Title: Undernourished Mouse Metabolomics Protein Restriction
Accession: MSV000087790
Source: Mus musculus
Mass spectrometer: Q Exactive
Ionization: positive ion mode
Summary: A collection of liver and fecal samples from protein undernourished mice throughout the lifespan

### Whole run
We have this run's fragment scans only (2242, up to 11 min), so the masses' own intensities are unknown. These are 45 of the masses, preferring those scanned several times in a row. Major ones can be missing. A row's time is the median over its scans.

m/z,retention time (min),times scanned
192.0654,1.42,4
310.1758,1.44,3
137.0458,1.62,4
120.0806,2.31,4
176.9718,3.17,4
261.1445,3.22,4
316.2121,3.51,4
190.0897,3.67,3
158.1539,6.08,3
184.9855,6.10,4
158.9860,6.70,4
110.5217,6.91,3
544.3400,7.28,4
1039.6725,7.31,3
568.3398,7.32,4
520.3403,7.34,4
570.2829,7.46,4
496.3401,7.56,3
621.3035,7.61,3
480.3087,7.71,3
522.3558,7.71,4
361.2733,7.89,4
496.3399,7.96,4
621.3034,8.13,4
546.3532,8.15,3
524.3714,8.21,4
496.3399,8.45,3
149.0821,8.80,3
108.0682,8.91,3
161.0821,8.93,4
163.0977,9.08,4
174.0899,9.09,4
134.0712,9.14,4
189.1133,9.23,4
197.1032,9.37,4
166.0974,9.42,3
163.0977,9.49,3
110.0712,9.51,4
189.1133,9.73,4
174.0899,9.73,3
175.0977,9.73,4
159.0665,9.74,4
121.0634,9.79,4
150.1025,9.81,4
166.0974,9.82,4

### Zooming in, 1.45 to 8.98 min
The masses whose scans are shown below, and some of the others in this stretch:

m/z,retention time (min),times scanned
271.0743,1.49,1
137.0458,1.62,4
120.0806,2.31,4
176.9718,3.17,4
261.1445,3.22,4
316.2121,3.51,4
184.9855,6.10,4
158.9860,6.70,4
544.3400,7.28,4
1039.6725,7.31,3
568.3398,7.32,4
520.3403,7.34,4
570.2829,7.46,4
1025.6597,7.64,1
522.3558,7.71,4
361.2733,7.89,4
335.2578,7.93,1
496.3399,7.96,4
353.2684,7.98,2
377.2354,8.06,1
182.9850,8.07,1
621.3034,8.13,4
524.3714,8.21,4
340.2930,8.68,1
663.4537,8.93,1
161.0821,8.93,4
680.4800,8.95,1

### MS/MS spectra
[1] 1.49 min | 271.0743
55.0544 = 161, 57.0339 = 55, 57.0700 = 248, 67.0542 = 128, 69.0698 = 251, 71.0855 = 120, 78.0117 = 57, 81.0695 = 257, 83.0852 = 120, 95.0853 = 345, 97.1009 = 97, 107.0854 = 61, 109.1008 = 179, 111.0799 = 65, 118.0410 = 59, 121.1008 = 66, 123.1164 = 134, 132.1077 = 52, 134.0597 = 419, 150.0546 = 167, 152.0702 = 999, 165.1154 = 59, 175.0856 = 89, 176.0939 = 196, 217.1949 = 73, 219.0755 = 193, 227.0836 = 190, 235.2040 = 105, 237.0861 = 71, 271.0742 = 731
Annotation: Likely formula C11H14N2O4S ([M+H]+, ion C11H15N2O4S+). This scan alone may not settle the call. Estimated probability 0.84.
Assigned peaks: 55.0544: C4H7+; 57.0339: C3H5O+; 57.0700: C4H9+; 67.0542: C5H7+; 69.0698: C5H9+; 71.0855: C5H11+; 81.0695: C6H9+; 83.0852: C6H11+; 95.0853: C7H11+; 97.1009: C7H13+; 107.0854: C8H11+; 109.1008: C8H13+; 111.0799: C7H11O+; 121.1008: C9H13+; 123.1164: C9H15+; 134.0597: C8H8NO+; 150.0546: C8H8NO2+; 152.0702: C8H10NO2+; 175.0856: C10H11N2O+; 176.0939: C10H12N2O+•; 219.0755: C11H11N2O3+; 227.0836: C10H15N2O2S+; 237.0861: C11H13N2O4+; 271.0742: C11H15N2O4S+ (precursor)
Structure candidates for C11H14N2O4S [M+H]+, most likely first: Cc1ncc(CO)c(C2NC(C(=O)O)CS2)c1O, p=44%; Cc1ncc(CO)c(C=NC(CS)C(=O)O)c1O (in silico), p=5%; something else, p=51%

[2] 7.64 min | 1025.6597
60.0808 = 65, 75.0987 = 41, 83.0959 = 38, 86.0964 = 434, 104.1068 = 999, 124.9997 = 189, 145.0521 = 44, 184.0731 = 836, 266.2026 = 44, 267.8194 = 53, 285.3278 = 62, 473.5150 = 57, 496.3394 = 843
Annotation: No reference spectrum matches. Formula: undetermined. Small ions: 104.1068 C5H14NO+, 86.0964 C5H12N+, 60.0808 C3H10N+. Possible markers: 104.1068 (choline).

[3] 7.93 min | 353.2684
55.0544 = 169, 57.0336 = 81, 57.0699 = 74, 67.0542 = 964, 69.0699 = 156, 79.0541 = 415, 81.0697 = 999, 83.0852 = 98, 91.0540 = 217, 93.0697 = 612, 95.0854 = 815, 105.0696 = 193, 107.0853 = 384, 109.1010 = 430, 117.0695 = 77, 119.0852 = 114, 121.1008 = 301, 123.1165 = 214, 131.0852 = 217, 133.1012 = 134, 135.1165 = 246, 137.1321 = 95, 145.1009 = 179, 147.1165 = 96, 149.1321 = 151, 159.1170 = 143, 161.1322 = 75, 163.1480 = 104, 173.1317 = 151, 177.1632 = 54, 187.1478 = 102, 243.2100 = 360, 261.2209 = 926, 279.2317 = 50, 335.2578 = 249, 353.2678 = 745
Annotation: [M+H]+ of MG 18:3, C21H36O4. Estimated probability 0.93.
Assigned peaks: 55.0544: C4H7+; 57.0336: C3H5O+; 57.0699: C4H9+; 67.0542: C5H7+; 69.0699: C5H9+; 79.0541: C6H7+; 81.0697: C6H9+; 83.0852: C6H11+; 91.0540: C7H7+; 93.0697: C7H9+; 95.0854: C7H11+; 105.0696: C8H9+; 107.0853: C8H11+; 109.1010: C8H13+; 117.0695: C9H9+; 119.0852: C9H11+; 121.1008: C9H13+; 123.1165: C9H15+; 131.0852: C10H11+; 133.1012: C10H13+; 135.1165: C10H15+; 137.1321: C10H17+; 145.1009: C11H13+; 147.1165: C11H15+; 149.1321: C11H17+; 159.1170: C12H15+; 161.1322: C12H17+; 163.1480: C12H19+; 173.1317: C13H17+; 177.1632: C13H21+; 187.1478: C14H19+; 243.2100: C18H27+; 261.2209: C18H29O+; 279.2317: C18H31O2+; 335.2578: C21H35O3+; 353.2678: C21H37O4+ (precursor)

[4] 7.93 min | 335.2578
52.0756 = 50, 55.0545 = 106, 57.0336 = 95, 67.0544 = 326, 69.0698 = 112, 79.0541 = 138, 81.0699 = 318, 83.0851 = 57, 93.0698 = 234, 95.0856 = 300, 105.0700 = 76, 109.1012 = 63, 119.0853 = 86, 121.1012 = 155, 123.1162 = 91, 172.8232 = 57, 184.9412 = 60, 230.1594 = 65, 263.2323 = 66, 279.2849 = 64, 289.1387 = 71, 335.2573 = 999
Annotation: Appears at about the same time as scan 3, and together they fit one molecule, C21H36O4, as [M+H]+ there and [M+H-H2O]+ here. A weak lead: MG 18:3, C21H36O4, [M+H-H2O]+. Estimated probability 0.56.
Assigned peaks: 55.0545: C4H7+; 57.0336: C3H5O+; 67.0544: C5H7+; 69.0698: C5H9+; 79.0541: C6H7+; 81.0699: C6H9+; 83.0851: C6H11+; 93.0698: C7H9+; 95.0856: C7H11+; 105.0700: C8H9+; 109.1012: C8H13+; 119.0853: C9H11+; 121.1012: C9H13+; 123.1162: C9H15+; 335.2573: C21H35O3+ (precursor)

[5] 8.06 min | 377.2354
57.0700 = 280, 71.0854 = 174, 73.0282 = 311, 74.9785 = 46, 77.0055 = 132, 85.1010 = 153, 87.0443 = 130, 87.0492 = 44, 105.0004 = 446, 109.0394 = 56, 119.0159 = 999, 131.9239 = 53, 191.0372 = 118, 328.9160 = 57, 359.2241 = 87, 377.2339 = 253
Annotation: Likely formula C19H36O5S ([M+H]+, ion C19H37O5S+). Estimated probability 0.88. Likely class: Carboxylic acids and derivatives.
Assigned peaks: 57.0700: C4H9+; 71.0854: C5H11+; 73.0282: C3H5O2+; 77.0055: C2H5OS+; 85.1010: C6H13+; 87.0443: C4H7O2+; 105.0004: C3H5O2S+; 119.0159: C4H7O2S+; 191.0372: C7H11O4S+; 359.2241: C19H35O4S+; 377.2339: C19H37O5S+ (precursor)

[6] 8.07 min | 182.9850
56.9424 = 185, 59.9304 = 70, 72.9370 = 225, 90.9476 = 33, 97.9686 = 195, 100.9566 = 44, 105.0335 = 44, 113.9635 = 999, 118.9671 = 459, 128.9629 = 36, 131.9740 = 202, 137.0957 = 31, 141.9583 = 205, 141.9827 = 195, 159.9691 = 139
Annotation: Reads as iron adduct ion (FeC5H7N2O2+). Estimated probability 0.93.

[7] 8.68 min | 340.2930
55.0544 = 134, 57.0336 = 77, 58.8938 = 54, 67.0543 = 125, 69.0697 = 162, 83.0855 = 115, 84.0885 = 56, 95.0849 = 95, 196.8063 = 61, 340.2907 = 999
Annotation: Probably MG 18:1, C21H40O4, as [M+H-H2O]+. What was isolated is the M+1 isotope of that ion. Estimated probability 0.79.

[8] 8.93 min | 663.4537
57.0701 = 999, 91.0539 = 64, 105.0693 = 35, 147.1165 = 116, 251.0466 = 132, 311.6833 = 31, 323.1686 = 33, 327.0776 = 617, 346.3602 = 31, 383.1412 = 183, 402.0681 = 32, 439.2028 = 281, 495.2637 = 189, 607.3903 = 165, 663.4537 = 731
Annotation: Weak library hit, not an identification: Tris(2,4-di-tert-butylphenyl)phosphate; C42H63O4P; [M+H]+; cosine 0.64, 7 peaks. Ranked ion formulas (unconfirmed): C42H64O4P+ 0.61. If right, neutral C42H63O4P, [M+H]+. Assuming C42H64O4P+: assigned ions: 607.3903 C38H56O4P+, 495.2637 C30H40O4P+, 439.2028 C26H32O4P+, 383.1412 C22H24O4P+, 327.0776 C18H16O4P+, 251.0466 C12H12O4P+, 147.1165 C11H15+, 91.0539 C7H7+, 57.0701 C4H9+. Losses from the precursor: C4H8 to 607.3903.

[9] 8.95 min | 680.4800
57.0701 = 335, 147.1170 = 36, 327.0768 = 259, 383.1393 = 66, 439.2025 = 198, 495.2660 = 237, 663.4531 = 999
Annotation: [M+NH4]+ of C42H63O4P, probably Tris(2,4-di-tert-butylphenyl)phosphate, CC(C)(C)c1ccc(OP(=O)(Oc2ccc(C(C)(C)C)cc2C(C)(C)C)Oc2ccc(C(C)(C)C)cc2C(C)(C)C)c(C(C)(C)C)c1. Estimated probability 0.73. Likely class: Organic phosphoric acids and derivatives.
Assigned peaks: 57.0701: C4H9+ (*C(C)(C)C); 327.0768: C18H16O4P+; 383.1393: C22H24O4P+; 439.2025: C26H32O4P+; 495.2660: C30H40O4P+; 663.4531: C42H64O4P+
Structure candidates for C42H63O4P [M+NH4]+, most likely first: Tris(2,4-di-tert-butylphenyl)phosphate, CC(C)(C)c1ccc(OP(=O)(Oc2ccc(C(C)(C)C)cc2C(C)(C)C)Oc2ccc(C(C)(C)C)cc2C(C)(C)C)c(C(C)(C)C)c1, p=73%; something else, p=27%

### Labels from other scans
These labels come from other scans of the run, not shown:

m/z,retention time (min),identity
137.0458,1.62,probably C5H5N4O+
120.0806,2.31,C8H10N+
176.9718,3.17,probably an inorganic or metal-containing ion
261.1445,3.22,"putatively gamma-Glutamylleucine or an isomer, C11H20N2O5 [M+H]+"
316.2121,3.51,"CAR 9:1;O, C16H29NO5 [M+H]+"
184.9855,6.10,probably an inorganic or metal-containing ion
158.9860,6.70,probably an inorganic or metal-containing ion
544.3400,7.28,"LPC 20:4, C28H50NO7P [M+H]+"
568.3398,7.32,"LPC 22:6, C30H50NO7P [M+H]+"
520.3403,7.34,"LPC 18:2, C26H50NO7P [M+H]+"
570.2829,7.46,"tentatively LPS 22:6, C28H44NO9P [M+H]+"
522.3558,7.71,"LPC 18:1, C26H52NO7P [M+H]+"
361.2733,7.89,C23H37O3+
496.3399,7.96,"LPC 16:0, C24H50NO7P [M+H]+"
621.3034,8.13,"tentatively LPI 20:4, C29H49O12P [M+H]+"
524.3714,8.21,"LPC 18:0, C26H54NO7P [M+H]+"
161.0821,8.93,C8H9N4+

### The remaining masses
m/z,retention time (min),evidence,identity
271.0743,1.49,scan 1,probably C11H14N2O4S [M+H]+
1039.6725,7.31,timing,probably [2M+H]+ of the molecule that gives 520.3403 (LPC 18:2)
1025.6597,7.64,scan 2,not assigned
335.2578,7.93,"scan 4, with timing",probably [M+H-H2O]+ of the molecule that gives 353.2684 (MG 18:3)
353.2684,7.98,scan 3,"MG 18:3, C21H36O4 [M+H]+"
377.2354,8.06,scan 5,probably C19H36O5S [M+H]+
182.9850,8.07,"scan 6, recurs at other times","probably an iron adduct ion (perhaps background, or a peak's tail)"
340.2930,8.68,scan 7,perhaps an isotope peak of C21H39O3+
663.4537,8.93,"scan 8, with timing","probably [M+H]+ of the molecule that gives 680.4800 (likely Tris(2,4-di-tert-butylphenyl)phosphate), usually a lab contaminant"
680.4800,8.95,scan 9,"likely Tris(2,4-di-tert-butylphenyl)phosphate, C42H63O4P [M+NH4]+, usually a lab contaminant"

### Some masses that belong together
- At 7.34 min, 2 masses probably come from one molecule, LPC 18:2 (C26H50NO7P): 520.3403 [M+H]+ and 1039.6725 [2M+H]+.
- At 7.98 min, 2 masses probably come from one molecule, MG 18:3 (C21H36O4): 353.2684 [M+H]+ and 335.2578 [M+H-H2O]+.
- At 8.95 min, 2 masses probably come from one molecule, likely Tris(2,4-di-tert-butylphenyl)phosphate (C42H63O4P), usually a lab contaminant: 680.4800 [M+NH4]+ and 663.4537 [M+H]+.